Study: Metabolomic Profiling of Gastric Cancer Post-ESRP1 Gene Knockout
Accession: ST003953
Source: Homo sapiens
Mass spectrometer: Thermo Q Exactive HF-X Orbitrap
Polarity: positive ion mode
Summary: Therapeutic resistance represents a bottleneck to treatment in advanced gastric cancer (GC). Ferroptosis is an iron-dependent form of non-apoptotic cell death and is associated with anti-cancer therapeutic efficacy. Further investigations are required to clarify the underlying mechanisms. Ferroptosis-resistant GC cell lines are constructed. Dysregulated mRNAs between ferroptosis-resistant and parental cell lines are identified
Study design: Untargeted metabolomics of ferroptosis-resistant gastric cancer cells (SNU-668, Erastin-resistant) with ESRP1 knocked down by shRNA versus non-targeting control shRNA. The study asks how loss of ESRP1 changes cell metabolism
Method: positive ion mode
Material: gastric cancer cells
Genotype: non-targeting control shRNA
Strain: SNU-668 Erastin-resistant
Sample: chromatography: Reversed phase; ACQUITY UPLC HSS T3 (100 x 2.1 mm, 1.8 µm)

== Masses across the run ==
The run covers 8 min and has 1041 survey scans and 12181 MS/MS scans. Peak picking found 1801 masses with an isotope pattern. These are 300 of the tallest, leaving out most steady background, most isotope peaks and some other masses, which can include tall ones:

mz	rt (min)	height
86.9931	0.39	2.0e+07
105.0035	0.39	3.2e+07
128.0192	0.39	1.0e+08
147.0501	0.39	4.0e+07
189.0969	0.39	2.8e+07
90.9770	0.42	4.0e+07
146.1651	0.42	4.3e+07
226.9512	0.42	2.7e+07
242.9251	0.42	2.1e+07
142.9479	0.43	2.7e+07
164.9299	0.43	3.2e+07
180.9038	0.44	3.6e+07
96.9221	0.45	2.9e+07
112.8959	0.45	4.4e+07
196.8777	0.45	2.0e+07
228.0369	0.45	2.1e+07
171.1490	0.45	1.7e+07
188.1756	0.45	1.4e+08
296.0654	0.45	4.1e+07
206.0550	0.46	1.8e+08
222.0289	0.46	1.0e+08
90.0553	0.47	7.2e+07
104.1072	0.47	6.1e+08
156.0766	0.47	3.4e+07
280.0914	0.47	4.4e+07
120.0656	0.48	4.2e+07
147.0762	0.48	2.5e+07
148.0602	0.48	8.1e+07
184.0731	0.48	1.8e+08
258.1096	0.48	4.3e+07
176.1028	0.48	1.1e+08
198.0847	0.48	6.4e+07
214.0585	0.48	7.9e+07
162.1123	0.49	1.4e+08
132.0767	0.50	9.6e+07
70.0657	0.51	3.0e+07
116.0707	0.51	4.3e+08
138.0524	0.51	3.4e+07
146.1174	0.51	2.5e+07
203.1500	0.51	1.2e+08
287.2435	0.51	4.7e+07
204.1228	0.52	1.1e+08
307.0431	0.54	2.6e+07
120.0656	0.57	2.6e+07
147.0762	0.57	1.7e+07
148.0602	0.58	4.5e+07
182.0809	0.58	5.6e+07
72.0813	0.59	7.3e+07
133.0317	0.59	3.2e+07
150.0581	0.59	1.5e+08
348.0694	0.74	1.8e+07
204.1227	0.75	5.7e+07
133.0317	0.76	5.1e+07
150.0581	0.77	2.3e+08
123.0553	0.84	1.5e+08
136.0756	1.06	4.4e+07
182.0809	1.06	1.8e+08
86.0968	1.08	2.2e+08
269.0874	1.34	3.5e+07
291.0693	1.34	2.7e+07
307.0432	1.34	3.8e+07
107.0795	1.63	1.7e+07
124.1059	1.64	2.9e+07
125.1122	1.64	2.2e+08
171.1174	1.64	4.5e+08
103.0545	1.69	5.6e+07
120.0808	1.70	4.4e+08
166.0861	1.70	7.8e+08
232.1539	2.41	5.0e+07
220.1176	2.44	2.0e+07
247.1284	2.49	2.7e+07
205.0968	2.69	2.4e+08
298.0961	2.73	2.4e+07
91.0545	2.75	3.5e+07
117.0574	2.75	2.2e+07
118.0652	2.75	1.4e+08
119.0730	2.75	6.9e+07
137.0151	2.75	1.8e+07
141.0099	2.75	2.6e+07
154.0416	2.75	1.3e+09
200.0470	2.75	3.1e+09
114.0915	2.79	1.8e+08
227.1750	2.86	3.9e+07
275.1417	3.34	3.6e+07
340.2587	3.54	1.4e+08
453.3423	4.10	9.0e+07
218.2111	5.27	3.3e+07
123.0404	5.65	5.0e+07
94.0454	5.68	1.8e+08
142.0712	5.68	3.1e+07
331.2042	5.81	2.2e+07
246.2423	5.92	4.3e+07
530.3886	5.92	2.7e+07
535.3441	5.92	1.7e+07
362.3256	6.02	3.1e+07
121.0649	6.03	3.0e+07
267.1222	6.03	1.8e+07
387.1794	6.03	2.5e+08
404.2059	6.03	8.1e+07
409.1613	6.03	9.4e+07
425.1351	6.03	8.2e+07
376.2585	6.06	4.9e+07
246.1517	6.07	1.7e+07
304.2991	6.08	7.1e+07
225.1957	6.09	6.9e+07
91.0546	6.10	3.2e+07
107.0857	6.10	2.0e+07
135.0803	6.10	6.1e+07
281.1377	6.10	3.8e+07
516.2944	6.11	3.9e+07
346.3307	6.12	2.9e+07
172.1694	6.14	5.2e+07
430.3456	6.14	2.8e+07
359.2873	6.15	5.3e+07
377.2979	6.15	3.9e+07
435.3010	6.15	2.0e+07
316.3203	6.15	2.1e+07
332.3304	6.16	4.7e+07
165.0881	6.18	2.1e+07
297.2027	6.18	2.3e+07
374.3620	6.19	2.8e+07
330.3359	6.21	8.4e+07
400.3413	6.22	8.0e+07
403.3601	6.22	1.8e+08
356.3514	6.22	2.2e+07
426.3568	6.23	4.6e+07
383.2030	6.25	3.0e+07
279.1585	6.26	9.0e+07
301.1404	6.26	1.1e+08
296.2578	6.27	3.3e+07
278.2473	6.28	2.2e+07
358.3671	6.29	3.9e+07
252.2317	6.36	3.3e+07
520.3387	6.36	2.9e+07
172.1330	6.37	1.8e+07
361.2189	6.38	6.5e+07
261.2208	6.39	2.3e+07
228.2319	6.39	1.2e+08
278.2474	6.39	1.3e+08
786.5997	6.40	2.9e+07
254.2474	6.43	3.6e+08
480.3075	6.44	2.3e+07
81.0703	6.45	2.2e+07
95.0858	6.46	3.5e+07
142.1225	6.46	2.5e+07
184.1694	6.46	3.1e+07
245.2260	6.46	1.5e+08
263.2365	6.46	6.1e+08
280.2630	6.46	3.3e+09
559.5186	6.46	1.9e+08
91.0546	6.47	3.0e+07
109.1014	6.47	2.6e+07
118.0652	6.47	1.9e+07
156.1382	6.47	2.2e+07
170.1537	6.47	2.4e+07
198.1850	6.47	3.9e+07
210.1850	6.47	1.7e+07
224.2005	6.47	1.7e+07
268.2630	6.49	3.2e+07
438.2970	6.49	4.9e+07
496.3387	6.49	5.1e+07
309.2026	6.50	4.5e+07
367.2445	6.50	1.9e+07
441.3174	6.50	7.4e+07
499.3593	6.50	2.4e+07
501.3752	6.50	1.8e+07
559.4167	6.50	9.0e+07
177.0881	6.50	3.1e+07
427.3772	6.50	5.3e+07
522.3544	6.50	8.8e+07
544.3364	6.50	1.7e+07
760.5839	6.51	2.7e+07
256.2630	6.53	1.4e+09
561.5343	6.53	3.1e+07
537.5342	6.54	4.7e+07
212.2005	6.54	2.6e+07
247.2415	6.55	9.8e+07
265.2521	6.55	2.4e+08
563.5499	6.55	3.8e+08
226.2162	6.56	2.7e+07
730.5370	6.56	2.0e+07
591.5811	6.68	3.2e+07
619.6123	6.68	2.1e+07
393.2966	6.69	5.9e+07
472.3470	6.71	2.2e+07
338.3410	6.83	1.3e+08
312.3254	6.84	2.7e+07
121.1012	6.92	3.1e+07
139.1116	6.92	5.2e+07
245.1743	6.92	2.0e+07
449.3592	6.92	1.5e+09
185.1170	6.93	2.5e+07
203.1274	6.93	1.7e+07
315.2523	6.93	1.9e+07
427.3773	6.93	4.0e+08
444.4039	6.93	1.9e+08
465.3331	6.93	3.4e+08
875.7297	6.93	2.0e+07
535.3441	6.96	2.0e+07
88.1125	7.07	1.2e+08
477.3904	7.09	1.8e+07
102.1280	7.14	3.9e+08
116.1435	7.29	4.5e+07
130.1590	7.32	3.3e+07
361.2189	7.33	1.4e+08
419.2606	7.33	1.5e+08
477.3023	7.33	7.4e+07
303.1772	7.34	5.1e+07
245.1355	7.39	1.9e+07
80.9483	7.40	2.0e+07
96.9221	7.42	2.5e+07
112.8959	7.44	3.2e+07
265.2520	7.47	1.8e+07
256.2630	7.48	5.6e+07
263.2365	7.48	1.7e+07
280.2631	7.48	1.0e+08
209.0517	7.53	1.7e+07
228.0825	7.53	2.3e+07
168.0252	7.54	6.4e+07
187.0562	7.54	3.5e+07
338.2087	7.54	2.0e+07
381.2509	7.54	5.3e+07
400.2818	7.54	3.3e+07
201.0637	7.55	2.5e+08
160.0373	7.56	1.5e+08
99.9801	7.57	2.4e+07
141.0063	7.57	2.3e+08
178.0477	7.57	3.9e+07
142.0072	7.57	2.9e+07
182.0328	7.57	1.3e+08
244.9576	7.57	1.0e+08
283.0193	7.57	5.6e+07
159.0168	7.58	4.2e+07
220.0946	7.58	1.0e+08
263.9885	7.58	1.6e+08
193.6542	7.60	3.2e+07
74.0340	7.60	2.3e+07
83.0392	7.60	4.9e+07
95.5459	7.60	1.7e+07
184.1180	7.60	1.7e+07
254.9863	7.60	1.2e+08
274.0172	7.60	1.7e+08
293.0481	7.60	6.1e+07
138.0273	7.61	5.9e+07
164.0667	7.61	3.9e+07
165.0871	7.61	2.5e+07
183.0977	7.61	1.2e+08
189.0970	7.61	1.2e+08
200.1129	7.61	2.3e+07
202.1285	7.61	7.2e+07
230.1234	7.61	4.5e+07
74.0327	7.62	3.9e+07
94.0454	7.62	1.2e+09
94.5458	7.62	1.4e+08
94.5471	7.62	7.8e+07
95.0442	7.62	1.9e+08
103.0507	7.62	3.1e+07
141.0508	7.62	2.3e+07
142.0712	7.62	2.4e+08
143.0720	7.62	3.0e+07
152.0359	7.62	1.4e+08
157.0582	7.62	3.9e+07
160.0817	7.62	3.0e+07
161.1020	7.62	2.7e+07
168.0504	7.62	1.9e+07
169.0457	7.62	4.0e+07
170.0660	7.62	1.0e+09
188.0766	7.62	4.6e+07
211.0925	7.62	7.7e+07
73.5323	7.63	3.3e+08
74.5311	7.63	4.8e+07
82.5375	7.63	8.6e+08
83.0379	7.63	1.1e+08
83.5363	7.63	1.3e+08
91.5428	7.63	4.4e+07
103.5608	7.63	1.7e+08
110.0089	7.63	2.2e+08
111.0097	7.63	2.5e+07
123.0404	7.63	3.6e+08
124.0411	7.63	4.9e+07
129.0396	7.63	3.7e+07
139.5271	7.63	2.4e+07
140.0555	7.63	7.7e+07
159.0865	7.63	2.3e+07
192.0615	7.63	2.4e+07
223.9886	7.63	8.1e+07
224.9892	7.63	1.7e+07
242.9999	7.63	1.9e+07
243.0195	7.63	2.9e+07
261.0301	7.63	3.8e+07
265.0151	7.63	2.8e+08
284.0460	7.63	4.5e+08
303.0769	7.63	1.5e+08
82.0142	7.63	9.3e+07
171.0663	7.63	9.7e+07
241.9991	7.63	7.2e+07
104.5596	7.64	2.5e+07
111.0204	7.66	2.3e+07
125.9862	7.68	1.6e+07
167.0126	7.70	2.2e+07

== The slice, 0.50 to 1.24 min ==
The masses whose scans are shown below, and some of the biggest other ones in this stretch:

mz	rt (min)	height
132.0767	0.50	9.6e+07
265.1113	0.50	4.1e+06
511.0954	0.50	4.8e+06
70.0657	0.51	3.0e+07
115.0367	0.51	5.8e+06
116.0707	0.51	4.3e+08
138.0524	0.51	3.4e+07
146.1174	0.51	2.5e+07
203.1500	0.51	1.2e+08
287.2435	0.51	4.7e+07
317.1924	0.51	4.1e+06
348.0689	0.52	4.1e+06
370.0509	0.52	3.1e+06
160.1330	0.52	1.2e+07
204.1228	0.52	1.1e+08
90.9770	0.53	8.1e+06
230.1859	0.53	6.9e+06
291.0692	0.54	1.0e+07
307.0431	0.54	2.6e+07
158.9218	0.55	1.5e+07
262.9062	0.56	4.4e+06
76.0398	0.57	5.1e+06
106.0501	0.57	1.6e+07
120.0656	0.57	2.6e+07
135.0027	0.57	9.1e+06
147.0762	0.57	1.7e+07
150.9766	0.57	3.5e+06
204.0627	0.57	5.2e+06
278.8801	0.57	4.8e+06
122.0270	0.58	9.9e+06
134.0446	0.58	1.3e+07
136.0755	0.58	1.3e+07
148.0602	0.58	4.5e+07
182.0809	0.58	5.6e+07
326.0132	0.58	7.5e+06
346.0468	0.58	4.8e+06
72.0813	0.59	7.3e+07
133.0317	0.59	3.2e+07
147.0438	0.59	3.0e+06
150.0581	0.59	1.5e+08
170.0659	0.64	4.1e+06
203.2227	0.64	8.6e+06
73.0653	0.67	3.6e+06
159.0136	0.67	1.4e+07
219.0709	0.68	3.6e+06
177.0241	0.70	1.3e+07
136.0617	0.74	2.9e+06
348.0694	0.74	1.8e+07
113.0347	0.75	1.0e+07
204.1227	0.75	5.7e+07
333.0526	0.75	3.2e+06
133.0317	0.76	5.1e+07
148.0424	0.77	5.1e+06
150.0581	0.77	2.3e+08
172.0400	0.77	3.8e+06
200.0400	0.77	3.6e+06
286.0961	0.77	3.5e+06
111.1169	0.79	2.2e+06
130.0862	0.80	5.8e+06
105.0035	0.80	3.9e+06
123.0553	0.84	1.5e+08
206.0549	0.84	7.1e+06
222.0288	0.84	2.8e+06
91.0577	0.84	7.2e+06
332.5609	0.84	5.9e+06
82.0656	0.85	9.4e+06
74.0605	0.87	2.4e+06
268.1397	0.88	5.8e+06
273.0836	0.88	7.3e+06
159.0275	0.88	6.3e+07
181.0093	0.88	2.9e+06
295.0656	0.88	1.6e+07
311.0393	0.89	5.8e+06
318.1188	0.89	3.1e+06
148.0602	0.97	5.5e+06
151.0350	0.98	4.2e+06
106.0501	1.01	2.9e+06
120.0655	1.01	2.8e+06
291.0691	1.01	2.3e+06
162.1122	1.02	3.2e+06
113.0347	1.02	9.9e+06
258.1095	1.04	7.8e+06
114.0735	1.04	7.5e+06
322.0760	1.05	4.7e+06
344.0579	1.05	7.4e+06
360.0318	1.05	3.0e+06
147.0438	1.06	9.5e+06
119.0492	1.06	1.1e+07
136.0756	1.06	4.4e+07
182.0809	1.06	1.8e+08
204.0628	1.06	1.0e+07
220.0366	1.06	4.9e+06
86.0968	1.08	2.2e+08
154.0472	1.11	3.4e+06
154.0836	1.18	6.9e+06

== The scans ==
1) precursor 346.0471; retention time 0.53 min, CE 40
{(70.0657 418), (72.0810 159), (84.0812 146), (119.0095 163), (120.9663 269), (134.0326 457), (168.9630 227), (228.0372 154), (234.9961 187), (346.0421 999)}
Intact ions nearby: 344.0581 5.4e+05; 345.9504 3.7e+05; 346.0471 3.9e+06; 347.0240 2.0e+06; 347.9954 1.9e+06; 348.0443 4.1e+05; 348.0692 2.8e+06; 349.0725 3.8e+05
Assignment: Low-mass fragments fit 84.0812 C5H10N+, 72.0810 C4H10N+, 70.0657 C4H8N+. Often a marker: 84.0812 (lysine or pipecolate immonium), 70.0657 (proline immonium); isomers are possible.

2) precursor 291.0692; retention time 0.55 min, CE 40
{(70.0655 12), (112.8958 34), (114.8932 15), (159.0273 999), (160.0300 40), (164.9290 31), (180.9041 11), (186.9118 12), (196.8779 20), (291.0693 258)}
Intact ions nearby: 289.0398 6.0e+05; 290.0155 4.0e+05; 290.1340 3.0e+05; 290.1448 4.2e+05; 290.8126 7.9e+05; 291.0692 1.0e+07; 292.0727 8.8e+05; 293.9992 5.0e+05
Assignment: C10H12N4O5, seen as [M+Na]+; assigned to Inosine, O=c1nc[nH]c2c1ncn2C1OC(CO)C(O)C1O. (p = 0.94). Class: Purine nucleosides.
Peak formulas, by exact mass: 291.0693: precursor; 159.0273: C5H4N4NaO+
Possible structures for C10H12N4O5 [M+Na]+ (probability): Inosine, O=c1nc[nH]c2c1ncn2C1OC(CO)C(O)C1O (0.94); not listed (0.06)

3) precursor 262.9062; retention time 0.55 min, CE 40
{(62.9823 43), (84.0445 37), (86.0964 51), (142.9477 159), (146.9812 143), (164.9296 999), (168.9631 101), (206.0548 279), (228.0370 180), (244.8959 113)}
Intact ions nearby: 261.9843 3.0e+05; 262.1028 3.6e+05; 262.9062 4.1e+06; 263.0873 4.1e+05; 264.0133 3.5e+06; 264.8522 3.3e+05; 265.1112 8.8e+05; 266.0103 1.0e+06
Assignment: Reads as inorganic or metal-containing ion. (p = 0.80)

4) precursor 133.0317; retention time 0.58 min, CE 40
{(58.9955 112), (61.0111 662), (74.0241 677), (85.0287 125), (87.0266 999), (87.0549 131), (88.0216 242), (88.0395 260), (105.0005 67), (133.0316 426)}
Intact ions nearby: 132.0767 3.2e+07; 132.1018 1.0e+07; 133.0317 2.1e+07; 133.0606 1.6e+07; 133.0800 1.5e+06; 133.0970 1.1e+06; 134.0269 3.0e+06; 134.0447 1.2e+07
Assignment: Ion C5H9O2S+, likely [M+H]+ of C5H8O2S; structure open. A better scan would help confirm this. (p = 0.87).
Peak formulas, by exact mass: 133.0316: precursor; 105.0005: C3H5O2S+ (loss of C2H4); 87.0266: C4H7S+ (loss of CH2O2); 85.0287: C4H5O2+ (loss of CH4S); 61.0111: C2H5S+ (loss of C3H4O2); 58.9955: C2H3S+ (loss of C3H6O2)
Possible structures for C5H8O2S [M+H]+ (probability): 3-methylsulfanyloxolan-2-one, CSC1CCOC1=O (0.38); not listed (0.62)

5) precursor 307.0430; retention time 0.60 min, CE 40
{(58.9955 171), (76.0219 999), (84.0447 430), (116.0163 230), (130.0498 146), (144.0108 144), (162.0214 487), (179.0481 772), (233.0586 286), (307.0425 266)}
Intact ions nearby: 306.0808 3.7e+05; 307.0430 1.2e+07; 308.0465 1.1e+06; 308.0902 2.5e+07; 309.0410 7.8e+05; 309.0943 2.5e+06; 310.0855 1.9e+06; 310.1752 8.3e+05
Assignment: Elutes with scan 2, and the two masses fit one molecule, C10H12N4O5, as [M+Na]+ there and [M+K]+ here. The ion is then C10H12KN4O5+.

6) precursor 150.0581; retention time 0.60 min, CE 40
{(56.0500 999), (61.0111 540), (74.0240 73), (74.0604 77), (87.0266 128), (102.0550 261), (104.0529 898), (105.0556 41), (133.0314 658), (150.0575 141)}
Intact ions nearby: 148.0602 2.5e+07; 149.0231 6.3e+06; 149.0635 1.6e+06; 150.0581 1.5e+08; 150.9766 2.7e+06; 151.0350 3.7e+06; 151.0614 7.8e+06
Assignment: Methionine, C5H11NO2S, [M+H]+, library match (level 2). SMILES C(CSC)C(N)C(=O)O.
Peak formulas, by exact mass: 150.0575: precursor; 133.0314: C5H9O2S+ (loss of NH3); 104.0529: C4H10NS+ (loss of CH2O2); 102.0550: C4H8NO2+ (loss of CH4S); 87.0266: C4H7S+ (loss of CH5NO2); 74.0604: C3H8NO+ (loss of C2H4OS); 74.0240: C2H4NO2+ (loss of C3H8S); 61.0111: C2H5S+ (loss of C3H7NO2); 56.0500: C3H6N+ (loss of C2H6O2S)

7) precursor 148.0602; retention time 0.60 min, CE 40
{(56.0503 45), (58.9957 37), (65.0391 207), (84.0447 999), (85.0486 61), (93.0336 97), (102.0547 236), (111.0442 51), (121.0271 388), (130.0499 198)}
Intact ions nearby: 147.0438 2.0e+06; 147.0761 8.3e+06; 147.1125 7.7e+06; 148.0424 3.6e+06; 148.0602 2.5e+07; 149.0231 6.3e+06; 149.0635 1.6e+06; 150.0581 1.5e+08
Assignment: Likely glutamic acid, NC(CCC(=O)O)C(=O)O (C5H9NO4, [M+H]+). (p = 0.89).
Peak formulas, by exact mass: 130.0499: C5H8NO3+ (loss of H2O); 102.0547: C4H8NO2+ (loss of CH2O2); 84.0447: C4H6NO+ (loss of CH2O2 + H2O); 56.0503: C3H6N+ (loss of C2H4O4)
Possible structures for C5H9NO4 [M+H]+ (probability): glutamic acid, NC(CCC(=O)O)C(=O)O (0.89); not listed (0.11)

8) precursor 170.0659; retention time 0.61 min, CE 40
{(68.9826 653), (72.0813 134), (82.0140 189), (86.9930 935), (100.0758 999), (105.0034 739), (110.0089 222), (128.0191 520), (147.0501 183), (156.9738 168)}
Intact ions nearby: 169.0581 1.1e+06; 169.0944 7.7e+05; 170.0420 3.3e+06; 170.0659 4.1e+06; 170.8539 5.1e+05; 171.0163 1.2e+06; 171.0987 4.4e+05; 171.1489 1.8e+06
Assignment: Reads as magnesium adduct ion (MgC6H12NO3+). (p = 0.58)

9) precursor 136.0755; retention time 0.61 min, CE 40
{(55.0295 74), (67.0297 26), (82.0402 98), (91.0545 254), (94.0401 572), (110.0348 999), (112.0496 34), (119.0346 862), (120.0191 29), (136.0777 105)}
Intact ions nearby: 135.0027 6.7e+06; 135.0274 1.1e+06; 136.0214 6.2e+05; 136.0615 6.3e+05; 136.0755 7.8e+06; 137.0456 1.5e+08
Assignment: Composition C8H10NO+; not identified further. A better scan would help confirm this. Much of the strong signal is not assigned to this ion.

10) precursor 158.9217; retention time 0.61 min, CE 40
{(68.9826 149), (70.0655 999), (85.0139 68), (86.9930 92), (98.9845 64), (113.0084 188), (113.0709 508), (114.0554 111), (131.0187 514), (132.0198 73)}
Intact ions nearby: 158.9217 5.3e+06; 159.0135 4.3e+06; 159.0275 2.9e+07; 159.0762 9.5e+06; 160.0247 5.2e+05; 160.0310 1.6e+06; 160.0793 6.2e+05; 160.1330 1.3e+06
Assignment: Reads as inorganic or metal-containing ion. A better scan would help confirm this. (p = 0.78) The spectrum may be mixed.

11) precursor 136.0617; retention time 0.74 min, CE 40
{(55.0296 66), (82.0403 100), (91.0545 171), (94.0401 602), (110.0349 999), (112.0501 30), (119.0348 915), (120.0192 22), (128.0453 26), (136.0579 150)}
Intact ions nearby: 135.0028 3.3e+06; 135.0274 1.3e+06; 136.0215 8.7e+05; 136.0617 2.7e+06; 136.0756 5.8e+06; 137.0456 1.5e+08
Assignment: Composition C5H6N5+; not identified further. May be an in-source fragment. (p = 1.00) The spectrum may be mixed.
Peak formulas, by exact mass: 119.0348: C5H3N4+ (loss of NH3); 94.0401: C4H4N3+ (loss of CH2N2); 82.0403: C3H4N3+ (loss of C2H2N2); 55.0296: C2H3N2+ (loss of C3H3N3)

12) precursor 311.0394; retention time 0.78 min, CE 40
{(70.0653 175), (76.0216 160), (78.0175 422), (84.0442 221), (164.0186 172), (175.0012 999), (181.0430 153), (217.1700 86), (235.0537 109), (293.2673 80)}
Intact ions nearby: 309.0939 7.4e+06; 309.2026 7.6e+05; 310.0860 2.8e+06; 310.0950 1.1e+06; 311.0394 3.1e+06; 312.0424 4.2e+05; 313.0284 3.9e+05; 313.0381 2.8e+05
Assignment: Tentative composition C10H8KN8O2+. Another ion of the same compound would help confirm this. (p = 0.73).
Peak formulas, by exact mass: 175.0012: C5H4KN4O+; 84.0442: C4H6NO+

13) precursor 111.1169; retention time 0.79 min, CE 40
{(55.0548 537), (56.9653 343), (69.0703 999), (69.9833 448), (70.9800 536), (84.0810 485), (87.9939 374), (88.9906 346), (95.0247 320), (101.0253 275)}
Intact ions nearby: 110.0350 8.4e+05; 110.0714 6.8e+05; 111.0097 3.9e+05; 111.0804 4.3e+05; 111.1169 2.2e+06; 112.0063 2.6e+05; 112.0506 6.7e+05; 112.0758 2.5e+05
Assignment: Losses from the precursor: C3H6 to 69.0703, C4H8 to 55.0548. Low-mass fragments fit 69.0703 C5H9+, 55.0548 C4H7+.

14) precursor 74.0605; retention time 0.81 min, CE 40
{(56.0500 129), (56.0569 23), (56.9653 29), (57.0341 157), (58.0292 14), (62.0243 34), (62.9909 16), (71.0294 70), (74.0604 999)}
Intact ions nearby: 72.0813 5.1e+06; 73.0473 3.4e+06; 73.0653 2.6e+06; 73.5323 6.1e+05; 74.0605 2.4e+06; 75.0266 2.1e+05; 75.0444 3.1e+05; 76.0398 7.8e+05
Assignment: Ion C3H8NO+, likely [M+H]+ of C3H7NO; structure open. (p = 0.75).
Peak formulas, by exact mass: 74.0604: precursor; 58.0292: C2H4NO+ (loss of CH4); 57.0341: C3H5O+ (loss of NH3); 56.0500: C3H6N+ (loss of H2O)
Possible structures for C3H7NO [M+H]+ (probability): Propanamide, CCC(N)=O (0.32); Aminoacetone, CC(=O)CN (0.12); N-Methylacetamide, CNC(C)=O (0.09); Acetone oxime, CC(C)=NO (0.06); 3-Aminopropanal, NCCC=O (0.04); not listed (0.37)

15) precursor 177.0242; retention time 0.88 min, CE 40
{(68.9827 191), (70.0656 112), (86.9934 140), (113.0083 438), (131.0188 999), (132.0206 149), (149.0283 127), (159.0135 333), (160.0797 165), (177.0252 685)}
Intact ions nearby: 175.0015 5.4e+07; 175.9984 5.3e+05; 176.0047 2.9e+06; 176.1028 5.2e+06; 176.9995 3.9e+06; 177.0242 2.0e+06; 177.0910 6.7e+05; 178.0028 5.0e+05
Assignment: Reads as magnesium adduct ion (MgC4H9O6+). (p = 0.69) The spectrum may be mixed.

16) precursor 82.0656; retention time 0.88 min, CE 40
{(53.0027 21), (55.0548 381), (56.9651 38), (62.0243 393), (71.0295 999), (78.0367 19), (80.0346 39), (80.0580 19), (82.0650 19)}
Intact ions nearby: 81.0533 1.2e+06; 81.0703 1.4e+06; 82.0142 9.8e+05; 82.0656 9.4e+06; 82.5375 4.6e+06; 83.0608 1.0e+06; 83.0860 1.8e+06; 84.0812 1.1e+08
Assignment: Losses from the precursor: HCN to 55.0548. Low-mass fragments fit 55.0548 C4H7+.

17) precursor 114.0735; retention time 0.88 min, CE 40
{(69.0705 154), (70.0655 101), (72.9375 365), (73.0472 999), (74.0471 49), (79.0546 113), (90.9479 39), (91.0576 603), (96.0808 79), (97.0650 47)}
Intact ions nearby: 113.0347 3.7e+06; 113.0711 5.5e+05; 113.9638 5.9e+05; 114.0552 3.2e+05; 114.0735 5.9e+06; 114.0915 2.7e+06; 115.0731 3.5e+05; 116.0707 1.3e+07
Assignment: Unknown.

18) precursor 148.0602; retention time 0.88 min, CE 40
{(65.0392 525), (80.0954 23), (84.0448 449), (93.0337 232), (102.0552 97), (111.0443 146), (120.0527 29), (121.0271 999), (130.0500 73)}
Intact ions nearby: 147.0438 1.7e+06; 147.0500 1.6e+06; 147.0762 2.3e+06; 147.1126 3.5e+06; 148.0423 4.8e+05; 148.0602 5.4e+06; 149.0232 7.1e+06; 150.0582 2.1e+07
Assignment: Composition C5H10NO4+; not identified further. Much of the strong signal is not assigned to this ion.

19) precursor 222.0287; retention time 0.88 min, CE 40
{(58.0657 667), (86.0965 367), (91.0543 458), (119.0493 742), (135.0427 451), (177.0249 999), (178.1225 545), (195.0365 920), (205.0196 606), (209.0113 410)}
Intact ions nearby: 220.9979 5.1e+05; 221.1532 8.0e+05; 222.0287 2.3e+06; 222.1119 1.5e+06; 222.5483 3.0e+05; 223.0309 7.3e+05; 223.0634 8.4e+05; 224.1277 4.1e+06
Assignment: Low-mass fragments fit 58.0657 C3H8N+.

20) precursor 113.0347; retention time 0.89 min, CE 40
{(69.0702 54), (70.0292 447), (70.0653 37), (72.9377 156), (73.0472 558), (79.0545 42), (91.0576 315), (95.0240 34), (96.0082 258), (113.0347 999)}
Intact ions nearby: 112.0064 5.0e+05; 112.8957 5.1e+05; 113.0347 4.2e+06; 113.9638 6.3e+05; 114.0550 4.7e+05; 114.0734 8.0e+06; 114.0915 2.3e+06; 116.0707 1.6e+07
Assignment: Composition C4H5N2O2+; not identified further.

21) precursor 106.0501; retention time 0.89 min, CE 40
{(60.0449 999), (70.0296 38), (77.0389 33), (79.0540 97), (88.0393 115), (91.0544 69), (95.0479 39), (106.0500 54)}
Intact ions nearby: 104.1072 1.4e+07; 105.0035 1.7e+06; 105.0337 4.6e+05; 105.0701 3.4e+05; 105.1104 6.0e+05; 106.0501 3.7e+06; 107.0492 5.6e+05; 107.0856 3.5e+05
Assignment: Likely SERINE, NC(CO)C(=O)O (C3H7NO3, [M+H]+). (p = 0.88).
Peak formulas, by exact mass: 106.0500: precursor; 88.0393: C3H6NO2+ (loss of H2O); 60.0449: C2H6NO+ (loss of CH2O2)
Possible structures for C3H7NO3 [M+H]+ (probability): SERINE, NC(CO)C(=O)O (0.88); not listed (0.12)

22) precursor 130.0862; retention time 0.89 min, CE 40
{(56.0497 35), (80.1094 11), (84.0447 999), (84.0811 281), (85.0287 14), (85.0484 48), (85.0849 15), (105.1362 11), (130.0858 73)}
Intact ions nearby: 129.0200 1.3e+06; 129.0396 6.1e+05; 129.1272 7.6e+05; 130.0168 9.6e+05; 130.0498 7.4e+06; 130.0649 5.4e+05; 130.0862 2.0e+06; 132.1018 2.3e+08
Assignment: Tentatively Pipecolic acid, O=C(O)C1CCCCN1 (C6H11NO2, [M+H]+). (p = 0.68) Class: Carboxylic acids and derivatives. The spectrum may be mixed.
Peak formulas, by exact mass: 130.0858: precursor; 84.0811: C5H10N+ (loss of CH2O2); 84.0447: C4H6NO+ (loss of C2H6O)
Possible structures for C6H11NO2 [M+H]+ (probability): Pipecolic acid, O=C(O)C1CCCCN1 (0.68); not listed (0.32)

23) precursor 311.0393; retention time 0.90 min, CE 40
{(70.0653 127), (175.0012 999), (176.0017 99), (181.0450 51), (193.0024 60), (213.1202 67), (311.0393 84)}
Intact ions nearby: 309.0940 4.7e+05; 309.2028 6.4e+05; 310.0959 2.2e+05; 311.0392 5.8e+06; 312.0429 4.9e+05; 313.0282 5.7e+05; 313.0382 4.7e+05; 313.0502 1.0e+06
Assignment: Tentative composition C10H8KN8O2+. Another ion of the same compound would help confirm this. (p = 0.73).
Peak formulas, by exact mass: 311.0393: precursor; 175.0012: C5H4KN4O+

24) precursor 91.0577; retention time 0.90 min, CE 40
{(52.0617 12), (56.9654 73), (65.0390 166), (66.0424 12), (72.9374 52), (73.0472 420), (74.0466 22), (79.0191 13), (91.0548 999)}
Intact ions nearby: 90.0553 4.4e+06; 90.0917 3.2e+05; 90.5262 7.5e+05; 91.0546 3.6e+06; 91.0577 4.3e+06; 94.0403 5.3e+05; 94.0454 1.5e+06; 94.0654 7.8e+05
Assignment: Reads as siloxane background ion. (p = 0.95) The spectrum may be mixed.

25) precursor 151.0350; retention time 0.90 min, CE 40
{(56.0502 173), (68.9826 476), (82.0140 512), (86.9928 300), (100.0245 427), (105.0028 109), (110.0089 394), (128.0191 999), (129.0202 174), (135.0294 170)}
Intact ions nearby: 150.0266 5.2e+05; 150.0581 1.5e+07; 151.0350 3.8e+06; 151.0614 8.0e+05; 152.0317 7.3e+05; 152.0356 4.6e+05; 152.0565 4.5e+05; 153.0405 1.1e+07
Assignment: Reads as magnesium adduct ion (MgC5H7N2O2+). A better scan would help confirm this. (p = 0.77)

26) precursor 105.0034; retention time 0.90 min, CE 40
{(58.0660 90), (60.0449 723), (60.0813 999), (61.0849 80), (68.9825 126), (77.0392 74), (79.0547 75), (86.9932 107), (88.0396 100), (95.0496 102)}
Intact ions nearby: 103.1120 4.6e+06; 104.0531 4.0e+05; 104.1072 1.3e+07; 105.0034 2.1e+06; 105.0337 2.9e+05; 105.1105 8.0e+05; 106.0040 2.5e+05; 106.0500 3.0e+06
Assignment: Losses from the precursor: H2O to 86.9932, 2 H2O to 68.9825.

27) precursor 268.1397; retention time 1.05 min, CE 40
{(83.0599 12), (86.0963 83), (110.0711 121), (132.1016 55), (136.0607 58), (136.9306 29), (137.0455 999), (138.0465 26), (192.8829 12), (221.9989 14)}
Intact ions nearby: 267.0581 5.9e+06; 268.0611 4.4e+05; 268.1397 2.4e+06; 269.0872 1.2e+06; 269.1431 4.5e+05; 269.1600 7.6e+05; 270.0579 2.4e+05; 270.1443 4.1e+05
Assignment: Ion C11H18N5O3+, likely [M+H]+ of C11H17N5O3; structure open. (p = 0.84). Class: Carboxylic acids and derivatives. A better scan would help confirm this.
Peak formulas, by exact mass: 137.0455: C5H5N4O+; 132.1016: C6H14NO2+; 110.0711: C5H8N3+; 86.0963: C5H12N+

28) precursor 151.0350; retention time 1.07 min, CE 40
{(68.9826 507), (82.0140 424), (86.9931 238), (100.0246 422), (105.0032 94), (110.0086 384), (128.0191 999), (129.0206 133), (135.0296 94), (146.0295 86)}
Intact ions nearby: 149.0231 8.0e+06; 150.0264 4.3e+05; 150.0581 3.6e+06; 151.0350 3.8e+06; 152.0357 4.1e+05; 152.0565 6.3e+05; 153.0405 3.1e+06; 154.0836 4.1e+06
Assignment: Reads as magnesium adduct ion (MgC5H7N2O2+). (p = 0.79)

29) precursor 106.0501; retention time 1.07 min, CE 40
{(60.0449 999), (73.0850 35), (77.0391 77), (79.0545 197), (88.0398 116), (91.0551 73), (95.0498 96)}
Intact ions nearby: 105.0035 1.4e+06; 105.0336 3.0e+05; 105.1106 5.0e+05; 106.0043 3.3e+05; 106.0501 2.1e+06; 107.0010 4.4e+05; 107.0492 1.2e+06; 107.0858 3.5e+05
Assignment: Likely SERINE, NC(CO)C(=O)O (C3H7NO3, [M+H]+). (p = 0.88). Class: Carboxylic acids and derivatives.
Peak formulas, by exact mass: 88.0398: C3H6NO2+ (loss of H2O); 60.0449: C2H6NO+ (loss of CH2O2)
Possible structures for C3H7NO3 [M+H]+ (probability): SERINE, NC(CO)C(=O)O (0.88); not listed (0.12)

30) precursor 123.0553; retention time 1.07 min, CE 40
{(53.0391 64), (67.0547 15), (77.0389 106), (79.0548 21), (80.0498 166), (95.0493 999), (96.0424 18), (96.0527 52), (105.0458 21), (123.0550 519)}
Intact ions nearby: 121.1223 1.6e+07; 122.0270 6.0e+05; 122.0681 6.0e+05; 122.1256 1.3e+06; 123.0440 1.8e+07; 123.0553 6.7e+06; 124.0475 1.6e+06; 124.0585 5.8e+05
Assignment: Composition C6H7N2O+; not identified further. The spectrum may be mixed.

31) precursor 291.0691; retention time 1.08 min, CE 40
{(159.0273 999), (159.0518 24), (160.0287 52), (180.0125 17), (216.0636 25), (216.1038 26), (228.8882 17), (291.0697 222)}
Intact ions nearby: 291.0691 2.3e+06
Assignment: Tentatively Inosine, O=c1nc[nH]c2c1ncn2C1OC(CO)C(O)C1O (C10H12N4O5, [M+Na]+). A better scan would help confirm this. (p = 0.69).
Peak formulas, by exact mass: 291.0697: precursor; 159.0273: C5H4N4NaO+
Possible structures for C10H12N4O5 [M+Na]+ (probability): Inosine, O=c1nc[nH]c2c1ncn2C1OC(CO)C(O)C1O (0.69); Allopurinol riboside, OCC1OC(n2ncc3c(O)ncnc32)C(O)C1O (0.04); not listed (0.27)

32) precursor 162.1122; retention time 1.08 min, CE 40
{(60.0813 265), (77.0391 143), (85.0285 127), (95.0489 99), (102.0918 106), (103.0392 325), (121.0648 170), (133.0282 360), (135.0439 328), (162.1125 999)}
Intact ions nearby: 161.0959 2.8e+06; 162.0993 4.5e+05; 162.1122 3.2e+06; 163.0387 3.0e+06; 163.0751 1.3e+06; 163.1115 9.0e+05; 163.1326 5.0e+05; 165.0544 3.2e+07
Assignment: Composition C7H16NO3+; not identified further. (p = 1.00). Class: Organonitrogen compounds.
Peak formulas, by exact mass: 162.1125: precursor; 103.0392: C4H7O3+ (loss of C3H9N); 102.0918: C5H12NO+ (loss of C2H4O2); 95.0489: C6H7O+; 85.0285: C4H5O2+; 77.0391: C6H5+; 60.0813: C3H10N+

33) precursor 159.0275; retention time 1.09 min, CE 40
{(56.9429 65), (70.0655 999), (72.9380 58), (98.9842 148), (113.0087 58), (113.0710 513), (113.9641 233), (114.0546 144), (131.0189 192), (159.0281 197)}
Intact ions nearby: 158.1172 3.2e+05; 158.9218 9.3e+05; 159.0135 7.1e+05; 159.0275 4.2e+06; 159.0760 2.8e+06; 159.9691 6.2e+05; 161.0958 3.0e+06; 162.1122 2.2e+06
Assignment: Composition C5H4N4NaO+; not identified further. May be an in-source fragment. Much of the strong signal is not assigned to this ion. The spectrum may be mixed.

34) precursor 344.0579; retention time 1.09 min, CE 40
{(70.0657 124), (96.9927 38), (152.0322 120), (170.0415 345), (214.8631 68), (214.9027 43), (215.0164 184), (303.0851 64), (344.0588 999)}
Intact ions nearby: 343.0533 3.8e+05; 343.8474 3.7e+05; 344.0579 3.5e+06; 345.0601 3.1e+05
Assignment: Ion C11H15NNaO10+, likely [M+Na]+ of C11H15NO10; structure open. (p = 0.80).
Peak formulas, by exact mass: 344.0588: precursor; 215.0164: C6H8NaO7+; 152.0322: C5H7NNaO3+; 96.9927: C4HO3+; 70.0657: C4H8N+
Possible structures for C11H15NO10 [M+Na]+ (probability): O=C(O)CCC(NC(=O)CC(O)(CC(=O)O)C(=O)O)C(=O)O (0.17); O=C(O)CCC(NC(=O)C(O)(CC(=O)O)CC(=O)O)C(=O)O (0.08); NC(CCC(=O)O)C(=O)OC(=O)CC(O)(CC(=O)O)C(=O)O (0.04); NC(CCC(=O)O)C(=O)OC(CC(=O)O)(CC(=O)O)C(=O)O (0.04); NC(CCC(=O)OC(CC(=O)O)(CC(=O)O)C(=O)O)C(=O)O (0.04); not listed (0.63)

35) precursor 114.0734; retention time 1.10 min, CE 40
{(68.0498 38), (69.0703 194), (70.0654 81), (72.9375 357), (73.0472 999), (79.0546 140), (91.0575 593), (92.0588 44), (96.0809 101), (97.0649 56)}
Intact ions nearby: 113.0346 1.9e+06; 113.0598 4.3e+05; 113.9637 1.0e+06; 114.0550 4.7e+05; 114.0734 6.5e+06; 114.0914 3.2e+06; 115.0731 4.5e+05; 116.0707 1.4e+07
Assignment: Not annotated.

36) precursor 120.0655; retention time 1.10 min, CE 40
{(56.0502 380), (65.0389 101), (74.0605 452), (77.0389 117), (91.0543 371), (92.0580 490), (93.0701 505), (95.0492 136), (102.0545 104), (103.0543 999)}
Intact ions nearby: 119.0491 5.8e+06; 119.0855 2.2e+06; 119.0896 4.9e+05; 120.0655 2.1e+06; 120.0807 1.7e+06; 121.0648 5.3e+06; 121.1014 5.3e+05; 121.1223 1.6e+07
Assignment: Composition C4H10NO3+; not identified further. The spectrum may be mixed.

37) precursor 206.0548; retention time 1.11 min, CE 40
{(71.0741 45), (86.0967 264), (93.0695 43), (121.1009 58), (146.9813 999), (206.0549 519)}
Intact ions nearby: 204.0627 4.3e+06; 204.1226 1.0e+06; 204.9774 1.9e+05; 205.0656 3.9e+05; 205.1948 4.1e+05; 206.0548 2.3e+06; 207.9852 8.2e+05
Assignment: Likely Phosphocholine, C[N+](C)(C)CCOP(=O)([O-])O (C5H14NO4P, [M+Na]+). (p = 0.89).
Peak formulas, by exact mass: 206.0549: precursor; 146.9813: C2H5NaO4P+ (loss of C3H9N); 86.0967: C5H12N+
Possible structures for C5H14NO4P [M+Na]+ (probability): Phosphocholine, C[N+](C)(C)CCOP(=O)([O-])O (0.89); not listed (0.11)

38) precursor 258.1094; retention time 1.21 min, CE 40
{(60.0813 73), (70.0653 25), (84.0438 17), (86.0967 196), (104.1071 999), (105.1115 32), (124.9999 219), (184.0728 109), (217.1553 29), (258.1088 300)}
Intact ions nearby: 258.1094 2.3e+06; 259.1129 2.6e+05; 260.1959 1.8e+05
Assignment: C8H21NO6P, seen as [M]+. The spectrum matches Glycero-3-phosphocholine, C(O)C(O)COP(=O)(O)OCC[N+](C)(C)C (MSI level 2). Stereochemistry is not determined. Belongs to Glycerophospholipids.
Peak formulas, by exact mass: 258.1088: precursor; 184.0728: C5H15NO4P+ (loss of C3H6O2); 124.9999: C2H6O4P+; 104.1071: C5H14NO+; 86.0967: C5H12N+; 60.0813: C3H10N+

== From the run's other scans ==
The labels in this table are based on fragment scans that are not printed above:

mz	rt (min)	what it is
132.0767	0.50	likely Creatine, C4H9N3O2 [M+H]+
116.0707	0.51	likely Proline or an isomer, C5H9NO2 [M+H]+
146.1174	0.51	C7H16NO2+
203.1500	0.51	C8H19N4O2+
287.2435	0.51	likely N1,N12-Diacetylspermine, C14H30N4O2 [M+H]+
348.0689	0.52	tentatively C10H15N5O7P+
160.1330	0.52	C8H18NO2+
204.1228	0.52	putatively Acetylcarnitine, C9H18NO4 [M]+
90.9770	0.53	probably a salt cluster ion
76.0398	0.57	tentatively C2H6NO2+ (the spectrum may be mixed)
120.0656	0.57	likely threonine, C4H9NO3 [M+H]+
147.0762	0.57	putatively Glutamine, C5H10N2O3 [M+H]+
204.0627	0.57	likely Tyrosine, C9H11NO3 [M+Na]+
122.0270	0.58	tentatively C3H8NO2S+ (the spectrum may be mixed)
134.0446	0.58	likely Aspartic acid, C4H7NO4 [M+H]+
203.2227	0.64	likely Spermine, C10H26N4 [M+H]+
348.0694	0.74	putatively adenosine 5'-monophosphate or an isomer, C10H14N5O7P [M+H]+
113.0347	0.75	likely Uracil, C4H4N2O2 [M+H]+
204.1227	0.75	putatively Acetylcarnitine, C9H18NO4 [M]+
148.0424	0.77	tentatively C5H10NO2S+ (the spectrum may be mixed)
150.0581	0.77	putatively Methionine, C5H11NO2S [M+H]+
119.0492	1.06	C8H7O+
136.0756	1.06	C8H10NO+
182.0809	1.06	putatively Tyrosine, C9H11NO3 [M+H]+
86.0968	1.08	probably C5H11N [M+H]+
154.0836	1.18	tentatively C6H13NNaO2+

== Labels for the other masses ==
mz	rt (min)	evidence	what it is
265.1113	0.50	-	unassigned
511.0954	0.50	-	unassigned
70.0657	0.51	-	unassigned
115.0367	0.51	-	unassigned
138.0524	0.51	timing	probably [M+Na]+ of the molecule that gives 116.0707 (likely Proline or an isomer)
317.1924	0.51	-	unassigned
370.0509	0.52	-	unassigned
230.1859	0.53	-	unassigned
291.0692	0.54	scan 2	Inosine, C10H12N4O5 [M+Na]+
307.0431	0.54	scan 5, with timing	probably [M+K]+ of the molecule that gives 291.0692 (Inosine)
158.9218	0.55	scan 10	probably an inorganic or metal-containing ion
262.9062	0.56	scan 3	probably an inorganic or metal-containing ion
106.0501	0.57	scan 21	likely SERINE, C3H7NO3 [M+H]+
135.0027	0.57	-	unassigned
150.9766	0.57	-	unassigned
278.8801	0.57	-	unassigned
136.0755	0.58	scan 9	probably C8H10NO+ (the spectrum may be mixed)
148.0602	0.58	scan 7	likely glutamic acid, C5H9NO4 [M+H]+
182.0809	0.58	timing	probably [M+H]+ of the molecule that gives 204.0627 (likely Tyrosine)
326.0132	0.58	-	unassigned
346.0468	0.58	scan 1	unassigned
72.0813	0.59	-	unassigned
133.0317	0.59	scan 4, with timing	probably [M+H-NH3]+ of the molecule that gives 150.0581 (putatively Methionine)
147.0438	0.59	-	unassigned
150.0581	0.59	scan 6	putatively Methionine, C5H11NO2S [M+H]+
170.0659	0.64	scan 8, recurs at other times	probably a magnesium adduct ion (perhaps background, or a peak's tail)
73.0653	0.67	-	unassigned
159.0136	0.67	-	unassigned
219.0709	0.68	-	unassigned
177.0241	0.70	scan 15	probably a magnesium adduct ion
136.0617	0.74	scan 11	C5H6N5+ (the spectrum may be mixed)
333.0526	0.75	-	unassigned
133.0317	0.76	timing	probably [M+H-NH3]+ of the molecule that gives 150.0581 (putatively Methionine)
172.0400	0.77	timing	probably [M+Na]+ of the molecule that gives 150.0581 (putatively Methionine)
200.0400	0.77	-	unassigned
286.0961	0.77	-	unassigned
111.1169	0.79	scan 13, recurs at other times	unassigned (perhaps background, or a peak's tail)
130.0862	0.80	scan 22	tentatively Pipecolic acid, C6H11NO2 [M+H]+ (the spectrum may be mixed)
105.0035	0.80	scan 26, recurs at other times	unassigned (perhaps background, or a peak's tail)
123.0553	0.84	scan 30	probably C6H7N2O+ (the spectrum may be mixed)
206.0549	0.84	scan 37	likely Phosphocholine, C5H14NO4P [M+Na]+
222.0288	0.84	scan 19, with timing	probably [M+K]+ of the molecule that gives 206.0549 (likely Phosphocholine)
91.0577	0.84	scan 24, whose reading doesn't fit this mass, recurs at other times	unassigned (perhaps background, or a peak's tail)
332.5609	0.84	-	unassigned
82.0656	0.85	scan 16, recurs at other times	unassigned (perhaps background, or a peak's tail)
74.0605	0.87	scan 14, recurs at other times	probably C3H7NO [M+H]+ (perhaps background, or a peak's tail)
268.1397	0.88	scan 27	probably C11H17N5O3 [M+H]+
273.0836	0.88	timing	probably [2M+H]+ of the molecule that gives 159.0275 (C5H4N4O)
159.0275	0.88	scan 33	probably C5H4N4NaO+ (the spectrum may be mixed), which with 181.0093, 273.0836, 295.0656 and 311.0393 fits [M+Na]+ of C5H4N4O
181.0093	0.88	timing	probably [M+2Na-H]+ of the molecule that gives 159.0275 (C5H4N4O)
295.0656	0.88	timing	probably [2M+Na]+ of the molecule that gives 159.0275 (C5H4N4O)
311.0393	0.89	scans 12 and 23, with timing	probably [2M+K]+ of the molecule that gives 159.0275 (C5H4N4O)
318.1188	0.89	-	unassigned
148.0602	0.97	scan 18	probably C5H10NO4+ (the spectrum may be mixed)
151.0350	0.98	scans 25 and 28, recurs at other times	probably a magnesium adduct ion (perhaps background, or a peak's tail)
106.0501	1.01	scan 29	likely SERINE, C3H7NO3 [M+H]+
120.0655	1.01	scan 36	probably C4H10NO3+ (the spectrum may be mixed)
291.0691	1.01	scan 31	tentatively Inosine, C10H12N4O5 [M+Na]+
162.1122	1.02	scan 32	C7H16NO3+
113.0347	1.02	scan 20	probably C4H5N2O2+
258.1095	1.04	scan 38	putatively Glycero-3-phosphocholine, C8H21NO6P [M]+
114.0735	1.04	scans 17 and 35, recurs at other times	unassigned (perhaps background, or a peak's tail)
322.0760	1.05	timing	probably [M+H]+ of the molecule that gives 344.0579 (C11H15NO10)
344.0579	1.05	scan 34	probably C11H15NO10 [M+Na]+
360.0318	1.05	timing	probably [M+K]+ of the molecule that gives 344.0579 (C11H15NO10)
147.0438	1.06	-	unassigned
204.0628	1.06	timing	probably [M+Na]+ of the molecule that gives 182.0809 (putatively Tyrosine)
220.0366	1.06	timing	probably [M+K]+ of the molecule that gives 182.0809 (putatively Tyrosine)
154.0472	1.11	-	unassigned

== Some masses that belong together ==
- At 0.51 min, 2 masses probably come from one molecule, likely Proline or an isomer (C5H9NO2): 116.0707 [M+H]+ and 138.0524 [M+Na]+.
- At 0.54 min, 2 masses probably come from one molecule, Inosine (C10H12N4O5): 291.0692 [M+Na]+ and 307.0431 [M+K]+.
- At 0.57 min, 2 masses probably come from one molecule, likely Tyrosine (C9H11NO3): 204.0627 [M+Na]+ and 182.0809 [M+H]+.
- At 0.59 min, 2 masses probably come from one molecule, putatively Methionine (C5H11NO2S): 150.0581 [M+H]+ and 133.0317 [M+H-NH3]+.
- At 0.77 min, 3 masses probably come from one molecule, putatively Methionine (C5H11NO2S): 150.0581 [M+H]+, 172.0400 [M+Na]+ and 133.0317 [M+H-NH3]+.
- At 0.84 min, 2 masses probably come from one molecule, likely Phosphocholine (C5H14NO4P): 206.0549 [M+Na]+ and 222.0288 [M+K]+.
- At 0.88 min, 5 masses probably come from one molecule, C5H4N4O: 159.0275 [M+Na]+, 181.0093 [M+2Na-H]+, 273.0836 [2M+H]+, 295.0656 [2M+Na]+ and 311.0393 [2M+K]+.
- At 1.05 min, 3 masses probably come from one molecule, C11H15NO10: 344.0579 [M+Na]+, 322.0760 [M+H]+ and 360.0318 [M+K]+.
- At 1.06 min, 3 masses probably come from one molecule, putatively Tyrosine (C9H11NO3): 182.0809 [M+H]+, 204.0628 [M+Na]+ and 220.0366 [M+K]+.